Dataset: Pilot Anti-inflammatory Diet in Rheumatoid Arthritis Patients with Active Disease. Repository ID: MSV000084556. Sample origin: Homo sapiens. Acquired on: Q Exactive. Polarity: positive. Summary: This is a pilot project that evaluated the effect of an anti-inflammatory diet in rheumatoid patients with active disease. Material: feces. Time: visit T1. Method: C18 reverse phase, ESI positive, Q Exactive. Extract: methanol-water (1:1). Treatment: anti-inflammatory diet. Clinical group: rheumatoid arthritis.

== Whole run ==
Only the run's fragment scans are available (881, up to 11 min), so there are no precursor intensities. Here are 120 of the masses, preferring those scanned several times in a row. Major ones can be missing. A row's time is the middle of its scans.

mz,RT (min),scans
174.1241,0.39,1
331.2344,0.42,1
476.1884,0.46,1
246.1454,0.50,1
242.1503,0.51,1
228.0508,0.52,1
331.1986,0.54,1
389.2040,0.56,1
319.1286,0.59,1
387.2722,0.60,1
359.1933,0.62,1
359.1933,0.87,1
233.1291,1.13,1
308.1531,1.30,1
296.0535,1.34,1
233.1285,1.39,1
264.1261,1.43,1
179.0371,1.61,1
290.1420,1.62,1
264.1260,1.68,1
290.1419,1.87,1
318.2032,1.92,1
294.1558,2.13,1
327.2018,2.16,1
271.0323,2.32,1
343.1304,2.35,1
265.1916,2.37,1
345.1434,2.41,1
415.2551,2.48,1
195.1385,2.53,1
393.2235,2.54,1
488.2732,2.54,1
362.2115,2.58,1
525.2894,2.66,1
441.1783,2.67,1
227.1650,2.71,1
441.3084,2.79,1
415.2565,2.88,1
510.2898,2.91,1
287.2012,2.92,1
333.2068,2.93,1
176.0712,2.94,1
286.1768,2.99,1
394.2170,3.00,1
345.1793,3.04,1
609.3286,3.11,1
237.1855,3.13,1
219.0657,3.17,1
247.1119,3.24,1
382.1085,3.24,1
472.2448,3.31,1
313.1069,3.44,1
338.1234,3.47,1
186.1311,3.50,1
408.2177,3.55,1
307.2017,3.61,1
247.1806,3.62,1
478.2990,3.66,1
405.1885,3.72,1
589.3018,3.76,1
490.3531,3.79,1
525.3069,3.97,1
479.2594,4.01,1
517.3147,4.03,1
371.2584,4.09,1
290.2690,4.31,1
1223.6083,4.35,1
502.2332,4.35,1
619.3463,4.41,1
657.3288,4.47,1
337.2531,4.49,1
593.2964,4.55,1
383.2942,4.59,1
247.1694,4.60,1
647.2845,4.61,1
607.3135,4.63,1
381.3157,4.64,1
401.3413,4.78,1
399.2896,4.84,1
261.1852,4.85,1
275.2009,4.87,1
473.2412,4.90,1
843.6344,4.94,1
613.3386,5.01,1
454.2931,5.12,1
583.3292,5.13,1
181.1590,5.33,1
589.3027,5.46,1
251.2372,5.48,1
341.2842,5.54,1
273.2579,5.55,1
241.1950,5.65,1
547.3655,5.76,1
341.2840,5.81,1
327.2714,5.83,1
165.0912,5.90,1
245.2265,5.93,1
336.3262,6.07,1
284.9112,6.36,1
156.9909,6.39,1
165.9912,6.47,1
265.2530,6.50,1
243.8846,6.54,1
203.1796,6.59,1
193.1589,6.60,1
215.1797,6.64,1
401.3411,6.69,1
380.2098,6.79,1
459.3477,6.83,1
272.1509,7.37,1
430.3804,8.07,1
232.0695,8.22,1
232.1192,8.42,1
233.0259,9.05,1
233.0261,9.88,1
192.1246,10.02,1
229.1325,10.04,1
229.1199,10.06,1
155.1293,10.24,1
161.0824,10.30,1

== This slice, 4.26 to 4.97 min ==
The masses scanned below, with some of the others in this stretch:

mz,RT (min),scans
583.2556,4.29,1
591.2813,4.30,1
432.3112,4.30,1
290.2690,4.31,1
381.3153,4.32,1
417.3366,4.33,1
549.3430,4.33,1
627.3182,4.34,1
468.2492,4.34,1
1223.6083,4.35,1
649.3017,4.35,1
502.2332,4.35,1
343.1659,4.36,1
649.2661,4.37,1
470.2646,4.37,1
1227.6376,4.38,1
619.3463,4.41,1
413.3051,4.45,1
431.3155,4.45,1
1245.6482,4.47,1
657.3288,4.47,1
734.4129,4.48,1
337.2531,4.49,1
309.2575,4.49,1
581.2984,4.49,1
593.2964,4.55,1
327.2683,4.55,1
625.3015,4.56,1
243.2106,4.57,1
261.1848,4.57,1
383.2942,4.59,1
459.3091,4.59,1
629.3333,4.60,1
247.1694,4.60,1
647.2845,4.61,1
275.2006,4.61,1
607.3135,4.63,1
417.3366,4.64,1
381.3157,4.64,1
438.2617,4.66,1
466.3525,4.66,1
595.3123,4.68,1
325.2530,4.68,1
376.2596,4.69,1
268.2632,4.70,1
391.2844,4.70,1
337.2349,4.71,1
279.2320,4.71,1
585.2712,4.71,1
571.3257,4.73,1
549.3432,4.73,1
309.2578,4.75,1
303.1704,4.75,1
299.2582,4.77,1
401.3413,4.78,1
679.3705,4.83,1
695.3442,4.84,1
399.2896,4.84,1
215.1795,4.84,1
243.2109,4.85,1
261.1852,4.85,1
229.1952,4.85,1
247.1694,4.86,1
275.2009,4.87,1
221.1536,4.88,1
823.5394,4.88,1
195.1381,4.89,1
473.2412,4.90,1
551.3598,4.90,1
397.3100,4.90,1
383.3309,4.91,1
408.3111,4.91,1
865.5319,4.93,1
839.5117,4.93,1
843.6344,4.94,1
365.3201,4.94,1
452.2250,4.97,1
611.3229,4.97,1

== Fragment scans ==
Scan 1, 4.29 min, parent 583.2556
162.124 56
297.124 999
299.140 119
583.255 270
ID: The ion is C33H35N4O6+. Confidence 0.99.
Annotated peaks:
583.255: C33H35N4O6+ precursor
299.140: C17H19N2O3+
297.124: C17H17N2O3+
162.124: C6H16N3O2+

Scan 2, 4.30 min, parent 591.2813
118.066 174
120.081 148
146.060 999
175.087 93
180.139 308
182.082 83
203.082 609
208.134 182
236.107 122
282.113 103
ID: Tentative composition C32H39N4O7+. Confidence 0.54.
Annotated peaks:
282.113: C17H16NO3+
236.107: C16H14NO+
208.134: C12H18NO2+
203.082: C11H11N2O2+
182.082: C9H12NO3+
180.139: C11H18NO+
175.087: C10H11N2O+
146.060: C9H8NO+
120.081: C8H10N+
118.066: C8H8N+

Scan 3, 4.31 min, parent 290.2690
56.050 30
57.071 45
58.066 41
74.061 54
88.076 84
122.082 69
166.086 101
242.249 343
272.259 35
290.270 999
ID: Ion C16H36NO3+, likely [M+H]+ of C16H35NO3; structure open. Confidence 0.88. Class: Organonitrogen compounds.
Possible structures for C16H35NO3 [M+H]+ (probability):
N,N-bis(2-hydroxyethyl)dodecan-1-amine oxide, CCCCCCCCCCCC[N+]([O-])(CCO)CCO (49%)
something else (51%)
Annotated peaks:
290.270: C16H36NO3+ precursor
272.259: C16H34NO2+ (H2O lost)
242.249: C15H32NO+ (CH4O2 lost)
122.082: C4H12NO3+ (C12H24 lost)
88.076: C4H10NO+
74.061: C3H8NO+
58.066: C3H8N+
57.071: C4H9+
56.050: C3H6N+

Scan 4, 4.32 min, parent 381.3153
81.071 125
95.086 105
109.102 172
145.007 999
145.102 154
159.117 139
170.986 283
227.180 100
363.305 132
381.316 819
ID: The ion is C27H41O+. May be an in-source fragment.

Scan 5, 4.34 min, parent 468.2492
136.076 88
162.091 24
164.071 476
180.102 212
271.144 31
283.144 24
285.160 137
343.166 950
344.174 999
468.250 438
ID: Candidate ion formulas, none certain: C26H34N3O5+, score 0.76. If right, neutral C26H33N3O5, [M+H]+. If C26H34N3O5+: assigned ions: 343.166 C19H23N2O4+, 285.160 C17H21N2O2+, 180.102 C10H14NO2+, 164.071 C9H10NO2+, 136.076 C8H10NO+.

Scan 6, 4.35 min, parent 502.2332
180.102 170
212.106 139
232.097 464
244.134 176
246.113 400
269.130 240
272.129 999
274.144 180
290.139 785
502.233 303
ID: Candidate ion formulas, none certain: C29H32N3O5+, score 0.19.

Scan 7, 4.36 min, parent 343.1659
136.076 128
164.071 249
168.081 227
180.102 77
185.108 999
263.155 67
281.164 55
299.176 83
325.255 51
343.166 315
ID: The ion is C19H23N2O4+. Confidence 0.98.
Annotated peaks:
343.166: C19H23N2O4+ precursor
299.176: C18H23N2O2+ (CO2 lost)
263.155: C18H19N2+ (CH4O4 lost)
185.108: C12H13N2+ (C7H10O4 lost)
180.102: C10H14NO2+ (C9H9NO2 lost)
168.081: C12H10N+ (C7H13NO4 lost)
164.071: C9H10NO2+ (C10H13NO2 lost)
136.076: C8H10NO+

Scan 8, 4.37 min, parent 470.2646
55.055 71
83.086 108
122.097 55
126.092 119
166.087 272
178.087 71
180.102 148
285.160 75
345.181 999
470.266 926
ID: Small ions: 126.092 C7H12NO+, 122.097 C8H12N+, 83.086 C6H11+, 55.055 C4H7+. Candidate ion formulas, none certain: C26H36N3O5+, score 0.27.

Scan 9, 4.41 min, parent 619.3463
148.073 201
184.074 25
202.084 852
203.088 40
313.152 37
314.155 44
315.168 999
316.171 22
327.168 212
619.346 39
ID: [M+Na]+ of C33H48N4O6, probably Stercobilinogen, CCC1C(=O)NC(Cc2[nH]c(Cc3[nH]c(CC4NC(=O)C(C)C4CC)c(C)c3CCC(=O)O)c(CCC(=O)O)c2C)C1C. Confidence 0.77.
Possible structures for C33H48N4O6 [M+Na]+ (probability):
Stercobilinogen, CCC1C(=O)NC(Cc2[nH]c(Cc3[nH]c(CC4NC(=O)C(C)C4CC)c(C)c3CCC(=O)O)c(CCC(=O)O)c2C)C1C (77%)
something else (23%)
Annotated peaks:
619.346: C33H48N4NaO6+ precursor
314.155: C22H20NO+
202.084: C10H13NNaO2+
148.073: C7H11NNaO+

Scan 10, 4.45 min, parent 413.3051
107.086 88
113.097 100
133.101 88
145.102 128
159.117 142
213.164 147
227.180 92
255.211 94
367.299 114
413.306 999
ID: Level 3: related to the [M+H-2H2O]+ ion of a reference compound, CC(C=CC(=O)O)C1CCC2C3CCC4CC(O)CCC4(C)C3CC(O)C12C, with +C3H6O (+58.0419 Da). 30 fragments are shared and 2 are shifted. Ion formula C27H41O3+. The link is tentative.
Annotated peaks:
413.306: C27H41O3+ precursor
367.299: C26H39O+ (CH2O2 lost)
255.211: C19H27+ (C8H14O3 lost)
227.180: C17H23+ (C10H18O3 lost)
213.164: C16H21+
159.117: C12H15+
145.102: C11H13+
133.101: C10H13+
107.086: C8H11+

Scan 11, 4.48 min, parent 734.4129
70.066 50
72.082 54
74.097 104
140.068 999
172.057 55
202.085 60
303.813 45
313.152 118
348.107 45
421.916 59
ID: Small ions: 74.097 C4H12N+, 72.082 C4H10N+, 70.066 C4H8N+.

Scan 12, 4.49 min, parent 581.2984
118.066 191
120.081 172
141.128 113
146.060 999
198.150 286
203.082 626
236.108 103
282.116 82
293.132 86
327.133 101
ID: Tentative composition C31H41N4O7+. Confidence 0.74.
Annotated peaks:
327.133: C15H21NO7+•
236.108: C16H14NO+
203.082: C11H11N2O2+
198.150: C11H20NO2+
146.060: C9H8NO+
141.128: C9H17O+
120.081: C8H10N+
118.066: C8H8N+

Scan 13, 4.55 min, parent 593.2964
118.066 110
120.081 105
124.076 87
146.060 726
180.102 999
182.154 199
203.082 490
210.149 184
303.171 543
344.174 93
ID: Small ions: 124.076 C7H10NO+, 120.081 C8H10N+, 118.066 C8H8N+.

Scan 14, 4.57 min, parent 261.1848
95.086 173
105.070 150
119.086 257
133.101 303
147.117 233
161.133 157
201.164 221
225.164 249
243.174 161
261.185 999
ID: The ion is C17H25O2+. Confidence 1.00.
Annotated peaks:
261.185: C17H25O2+ precursor
243.174: C17H23O+ (H2O lost)
225.164: C17H21+ (2 H2O lost)
201.164: C15H21+ (C2H4O2 lost)
161.133: C12H17+ (C5H8O2 lost)
147.117: C11H15+ (C6H10O2 lost)
133.101: C10H13+ (C7H12O2 lost)
119.086: C9H11+ (C8H14O2 lost)
105.070: C8H9+ (C9H16O2 lost)
95.086: C7H11+ (C10H14O2 lost)

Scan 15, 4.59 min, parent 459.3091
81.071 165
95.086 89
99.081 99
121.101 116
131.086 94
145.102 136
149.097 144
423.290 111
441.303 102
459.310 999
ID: Tentative composition C28H43O5+. Confidence 0.56.
Annotated peaks:
459.310: C28H43O5+ precursor
423.290: C28H39O3+ (2 H2O lost)
149.097: C10H13O+
145.102: C11H13+
131.086: C10H11+
121.101: C9H13+
99.081: C6H11O+
95.086: C7H11+
81.071: C6H9+

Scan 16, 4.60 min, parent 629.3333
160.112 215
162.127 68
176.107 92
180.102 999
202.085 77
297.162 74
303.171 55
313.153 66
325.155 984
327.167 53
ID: Small ions: 162.127 C11H16N+, 160.112 C11H14N+.

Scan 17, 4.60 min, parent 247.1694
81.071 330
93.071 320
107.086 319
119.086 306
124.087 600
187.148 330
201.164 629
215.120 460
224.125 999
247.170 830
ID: The ion is C16H23O2+. Confidence 1.00.
Annotated peaks:
247.170: C16H23O2+ precursor
201.164: C15H21+ (CH2O2 lost)
187.148: C14H19+ (C2H4O2 lost)
119.086: C9H11+ (C7H12O2 lost)
107.086: C8H11+ (C8H12O2 lost)
93.071: C7H9+ (C9H14O2 lost)
81.071: C6H9+ (C10H14O2 lost)

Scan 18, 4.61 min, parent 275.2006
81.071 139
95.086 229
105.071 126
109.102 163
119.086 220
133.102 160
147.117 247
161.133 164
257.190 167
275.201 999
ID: The ion is C18H27O2+. Confidence 1.00.
Annotated peaks:
275.201: C18H27O2+ precursor
257.190: C18H25O+ (H2O lost)
161.133: C12H17+ (C6H10O2 lost)
147.117: C11H15+ (C7H12O2 lost)
133.102: C10H13+ (C8H14O2 lost)
119.086: C9H11+ (C9H16O2 lost)
109.102: C8H13+ (C10H14O2 lost)
105.071: C8H9+ (C10H18O2 lost)
95.086: C7H11+ (C11H16O2 lost)
81.071: C6H9+ (C12H18O2 lost)

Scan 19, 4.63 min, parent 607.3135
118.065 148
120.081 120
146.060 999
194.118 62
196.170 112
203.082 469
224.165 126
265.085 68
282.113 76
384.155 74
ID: Tentative composition C33H43N4O7+. The call may need more than this one scan. Confidence 0.53.
Annotated peaks:
384.155: C20H22N3O5+
282.113: C17H16NO3+
224.165: C13H22NO2+
203.082: C11H11N2O2+
196.170: C12H22NO+
194.118: C11H16NO2+
146.060: C9H8NO+
120.081: C8H10N+
118.065: C8H8N+

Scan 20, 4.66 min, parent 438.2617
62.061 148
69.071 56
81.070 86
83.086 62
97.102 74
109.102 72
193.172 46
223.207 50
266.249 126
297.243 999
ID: [M+H]+ of LPE 15:1, C20H40NO7P (rule-based lipid annotation). Double-bond position and branching are not determined.
Annotated peaks:
297.243: C18H33O3+ (C2H8NO4P lost)
266.249: C17H32NO+ (C3H9O6P lost)
223.207: C15H27O+
109.102: C8H13+
97.102: C7H13+
83.086: C6H11+
81.070: C6H9+
69.071: C5H9+
62.061: C2H8NO+

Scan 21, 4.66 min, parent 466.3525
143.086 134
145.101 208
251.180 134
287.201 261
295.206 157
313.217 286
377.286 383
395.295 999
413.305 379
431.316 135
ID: Ion C27H48NO5+, likely [M+NH4]+ of C27H44O5; structure open. Confidence 0.94.
Possible structures for C27H44O5 [M+NH4]+ (probability):
3alpha,12alpha-Dihydroxy-7-oxo-5beta-cholestan-26-oic acid, CC(CCCC(C)C1CCC2C3C(=O)CC4CC(O)CCC4(C)C3CC(O)C12C)C(=O)O (15%)
CC1(C)CCC(C(C)(O)C2CCC3(O)C4=CCC5CC(O)C(O)CC5(C)C4CCC23C)O1 (4%)
something else (81%)
Annotated peaks:
431.316: C27H43O4+ (H2O + NH3 lost)
413.305: C27H41O3+ (2 H2O + NH3 lost)
395.295: C27H39O2+
377.286: C27H37O+
251.180: C19H23+
145.101: C11H13+
143.086: C11H11+

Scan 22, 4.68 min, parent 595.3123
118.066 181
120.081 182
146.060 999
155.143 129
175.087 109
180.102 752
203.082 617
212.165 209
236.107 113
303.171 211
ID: Small ions: 155.143 C10H19O+, 120.081 C8H10N+, 118.066 C8H8N+.

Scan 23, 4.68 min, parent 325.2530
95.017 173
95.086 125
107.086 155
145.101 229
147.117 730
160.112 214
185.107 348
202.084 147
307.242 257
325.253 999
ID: Tentative composition C23H33O+. Confidence 0.84.
Possible structures for C23H32O [M+H]+ (probability):
CC12CCCCC1=CCC1C2CCC2(C)C(c3ccoc3)CCC12 (5%)
CC12C=CCCC1CCC1C2CCC2(C)C(c3ccoc3)CCC12 (4%)
CC12CCCC=C1CCC1C2CCC2(C)C(c3ccco3)CCC12 (4%)
something else (87%)
Annotated peaks:
325.253: C23H33O+ precursor
307.242: C23H31+ (H2O lost)
147.117: C11H15+ (C12H18O lost)
145.101: C11H13+ (C12H20O lost)
107.086: C8H11+
95.086: C7H11+

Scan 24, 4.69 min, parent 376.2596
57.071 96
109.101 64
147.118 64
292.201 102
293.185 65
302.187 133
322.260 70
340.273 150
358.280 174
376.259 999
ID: Tentative composition C21H34N3O3+. Confidence 0.80.
Annotated peaks:
376.259: C21H34N3O3+ precursor
302.187: C17H24N3O2+ (C4H10O lost)
293.185: C16H25N2O3+ (C5H9N lost)
292.201: C16H26N3O2+ (C5H8O lost)
147.118: C11H15+
109.101: C8H13+
57.071: C4H9+

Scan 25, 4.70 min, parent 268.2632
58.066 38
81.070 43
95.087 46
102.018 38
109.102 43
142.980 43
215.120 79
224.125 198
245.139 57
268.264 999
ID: The ion is C17H34NO+. A better scan would help confirm this.

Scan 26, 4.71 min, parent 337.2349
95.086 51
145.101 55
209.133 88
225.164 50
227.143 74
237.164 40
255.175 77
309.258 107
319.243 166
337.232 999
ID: Small ions: 95.086 C7H11+.

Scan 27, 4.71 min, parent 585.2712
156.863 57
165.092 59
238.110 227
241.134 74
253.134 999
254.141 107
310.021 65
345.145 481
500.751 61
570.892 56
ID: Ion C33H37N4O6+, likely [M+H]+ of C33H36N4O6; structure open. Confidence 0.90.
Possible structures for C33H36N4O6 [M+H]+ (probability):
C=CC1=C(C)C(=Cc2[nH]c(Cc3[nH]c(C=C4NC(=O)C(C)=C4CCC(=O)O)c(CCC(=O)O)c3C)c(C)c2C=C)NC1=O (14%)
C=CC1=C(C)C(=O)NC1=Cc1[nH]c(Cc2[nH]c(C=C3NC(=O)C(C)=C3CCC(=O)O)c(CCC(=O)O)c2C)c(C=C)c1C (7%)
C=C=c1c(C)c(O)[nH]c1=Cc1[nH]c(Cc2[nH]c(C=c3[nH]c(O)c(C)c3=CCC(=O)O)c(CCC(=O)O)c2C)c(C)c1C=C (4%)
something else (75%)
Annotated peaks:
345.145: C18H21N2O5+
254.141: C16H18N2O+•
253.134: C16H17N2O+
241.134: C15H17N2O+
238.110: C15H14N2O+•
165.092: C10H13O2+

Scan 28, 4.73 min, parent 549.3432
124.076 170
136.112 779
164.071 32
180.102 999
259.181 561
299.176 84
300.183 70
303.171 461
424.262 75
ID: Small ions: 136.112 C9H14N+, 124.076 C7H10NO+. Candidate ion formulas, none certain: C32H45N4O4+, score 0.08.

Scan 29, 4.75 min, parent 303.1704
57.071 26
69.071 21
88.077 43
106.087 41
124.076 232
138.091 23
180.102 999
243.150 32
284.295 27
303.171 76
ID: Tentative composition C17H23N2O3+. Confidence 0.53.
Annotated peaks:
303.171: C17H23N2O3+ precursor
180.102: C10H14NO2+ (C7H9NO lost)
124.076: C7H10NO+ (C10H13NO2 lost)
106.087: C4H12NO2+ (C13H11NO lost)
88.077: C4H10NO+

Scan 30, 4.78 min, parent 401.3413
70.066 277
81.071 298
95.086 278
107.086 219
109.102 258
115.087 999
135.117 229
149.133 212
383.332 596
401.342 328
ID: Neutral losses: H2O to 383.332. Small ions: 149.133 C11H17+, 135.117 C10H15+, 115.087 C5H11N2O+, 109.102 C8H13+, 107.086 C8H11+, 95.086 C7H11+, 81.071 C6H9+, 70.066 C4H8N+.

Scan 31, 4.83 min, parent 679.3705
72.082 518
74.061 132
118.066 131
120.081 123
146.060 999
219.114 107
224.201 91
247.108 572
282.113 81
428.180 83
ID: Small ions: 120.081 C8H10N+, 118.066 C8H8N+, 74.061 C3H8NO+, 72.082 C4H10N+.

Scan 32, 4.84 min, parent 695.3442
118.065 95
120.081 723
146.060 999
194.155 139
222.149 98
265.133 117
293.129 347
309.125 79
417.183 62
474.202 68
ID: Small ions: 120.081 C8H10N+, 118.065 C8H8N+.

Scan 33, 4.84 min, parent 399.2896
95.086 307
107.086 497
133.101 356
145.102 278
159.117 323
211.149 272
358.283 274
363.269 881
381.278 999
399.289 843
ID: Level 3: related to the [M+H]+ ion of 9-acetyl-17-hydroxy-10,14-dimethyl-20-oxahexacyclo[11.9.0.0<2,10>.0<4,9>.0<14, 19>.0<19,21>]docosane, CC(=O)C12CCCCC1CC1C3CC4OC45CC(O)CCC5(C)C3CCC12C, with +C (+12.0000 Da). (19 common, 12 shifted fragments) Ion C26H39O3+, neutral C26H38O3. Treat the relationship as a lead only.
Annotated peaks:
399.289: C26H39O3+ precursor
381.278: C26H37O2+ (H2O lost)
363.269: C26H35O+ (2 H2O lost)
211.149: C16H19+ (C10H20O3 lost)
159.117: C12H15+
145.102: C11H13+
133.101: C10H13+
107.086: C8H11+
95.086: C7H11+

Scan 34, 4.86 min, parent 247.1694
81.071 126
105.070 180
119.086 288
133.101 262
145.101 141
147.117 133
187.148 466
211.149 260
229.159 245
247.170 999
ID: The ion is C16H23O2+. May be an in-source fragment. Confidence 1.00.
Annotated peaks:
247.170: C16H23O2+ precursor
229.159: C16H21O+ (H2O lost)
211.149: C16H19+ (2 H2O lost)
187.148: C14H19+ (C2H4O2 lost)
147.117: C11H15+ (C5H8O2 lost)
145.101: C11H13+ (C5H10O2 lost)
133.101: C10H13+ (C6H10O2 lost)
119.086: C9H11+ (C7H12O2 lost)
105.070: C8H9+ (C8H14O2 lost)
81.071: C6H9+ (C10H14O2 lost)

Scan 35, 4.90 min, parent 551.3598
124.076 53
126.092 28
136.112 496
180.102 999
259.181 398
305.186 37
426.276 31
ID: Small ions: 136.112 C9H14N+, 124.076 C7H10NO+. Candidate ion formulas, none certain: C32H47N4O4+, score 0.18.

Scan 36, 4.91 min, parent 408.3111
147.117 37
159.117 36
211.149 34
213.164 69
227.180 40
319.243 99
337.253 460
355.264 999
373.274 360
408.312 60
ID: Tentatively 7alpha-hydroxy-3-oxo-5beta-cholan-24-oate, CC(CCC(=O)O)C1CCC2C3C(O)CC4CC(=O)CCC4(C)C3CCC12C or a related isomer (C24H38O4, [M+NH4]+). Confidence 0.67.
Annotated peaks:
408.312: C24H42NO4+ precursor
373.274: C24H37O3+ (H2O + NH3 lost)
355.264: C24H35O2+ (2 H2O + NH3 lost)
337.253: C24H33O+
319.243: C24H31+
213.164: C16H21+

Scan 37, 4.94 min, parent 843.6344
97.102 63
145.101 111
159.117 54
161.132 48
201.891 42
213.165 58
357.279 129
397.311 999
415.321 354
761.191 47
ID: Small ions: 159.117 C12H15+, 145.101 C11H13+, 97.102 C7H13+.

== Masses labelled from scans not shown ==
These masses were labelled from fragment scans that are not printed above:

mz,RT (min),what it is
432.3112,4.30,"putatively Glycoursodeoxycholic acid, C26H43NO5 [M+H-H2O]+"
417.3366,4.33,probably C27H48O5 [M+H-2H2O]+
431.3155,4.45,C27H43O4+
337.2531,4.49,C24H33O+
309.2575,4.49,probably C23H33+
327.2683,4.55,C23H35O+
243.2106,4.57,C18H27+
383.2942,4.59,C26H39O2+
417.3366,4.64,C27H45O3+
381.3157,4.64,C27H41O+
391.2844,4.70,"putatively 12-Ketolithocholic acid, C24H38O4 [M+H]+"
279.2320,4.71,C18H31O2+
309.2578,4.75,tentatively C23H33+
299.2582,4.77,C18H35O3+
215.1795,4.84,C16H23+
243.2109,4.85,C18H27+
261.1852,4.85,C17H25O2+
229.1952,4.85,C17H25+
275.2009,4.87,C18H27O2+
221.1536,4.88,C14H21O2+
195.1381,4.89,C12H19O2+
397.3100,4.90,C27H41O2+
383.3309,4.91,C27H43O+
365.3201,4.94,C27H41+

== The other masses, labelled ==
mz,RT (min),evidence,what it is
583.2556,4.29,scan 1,C33H35N4O6+
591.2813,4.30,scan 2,tentatively C32H39N4O7+
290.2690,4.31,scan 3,probably C16H35NO3 [M+H]+
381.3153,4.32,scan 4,probably C27H41O+
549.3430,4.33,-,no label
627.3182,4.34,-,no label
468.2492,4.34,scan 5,no label
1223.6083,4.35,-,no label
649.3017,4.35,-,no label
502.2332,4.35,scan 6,no label
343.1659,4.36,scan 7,C19H23N2O4+
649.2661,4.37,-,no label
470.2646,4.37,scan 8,no label
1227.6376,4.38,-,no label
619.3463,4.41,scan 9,"likely Stercobilinogen, C33H48N4O6 [M+Na]+"
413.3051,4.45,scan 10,C27H41O3+
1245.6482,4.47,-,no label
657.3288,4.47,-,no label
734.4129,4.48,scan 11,no label
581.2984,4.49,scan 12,tentatively C31H41N4O7+
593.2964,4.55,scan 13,no label
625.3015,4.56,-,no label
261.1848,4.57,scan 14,C17H25O2+
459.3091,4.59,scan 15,tentatively C28H43O5+
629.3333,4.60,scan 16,no label
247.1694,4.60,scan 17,C16H23O2+
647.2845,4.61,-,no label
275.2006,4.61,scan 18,C18H27O2+
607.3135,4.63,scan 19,tentatively C33H43N4O7+
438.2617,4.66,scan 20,"LPE 15:1, C20H40NO7P [M+H]+"
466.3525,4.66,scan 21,probably C27H44O5 [M+NH4]+
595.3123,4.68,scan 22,no label
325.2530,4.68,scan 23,tentatively C23H33O+
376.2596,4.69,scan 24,tentatively C21H34N3O3+
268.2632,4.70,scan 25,probably C17H34NO+
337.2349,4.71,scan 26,no label
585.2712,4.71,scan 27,probably C33H36N4O6 [M+H]+
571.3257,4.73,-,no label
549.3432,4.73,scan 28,no label
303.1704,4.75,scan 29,tentatively C17H23N2O3+
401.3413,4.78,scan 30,no label
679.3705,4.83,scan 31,no label
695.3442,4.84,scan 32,no label
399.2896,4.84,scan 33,probably C26H38O3 [M+H]+
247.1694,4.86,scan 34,C16H23O2+
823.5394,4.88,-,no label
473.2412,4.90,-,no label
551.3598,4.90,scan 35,no label
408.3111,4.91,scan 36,"tentatively 7alpha-hydroxy-3-oxo-5beta-cholan-24-oate or an isomer, C24H38O4 [M+NH4]+"
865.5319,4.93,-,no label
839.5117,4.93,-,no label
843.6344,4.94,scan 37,no label
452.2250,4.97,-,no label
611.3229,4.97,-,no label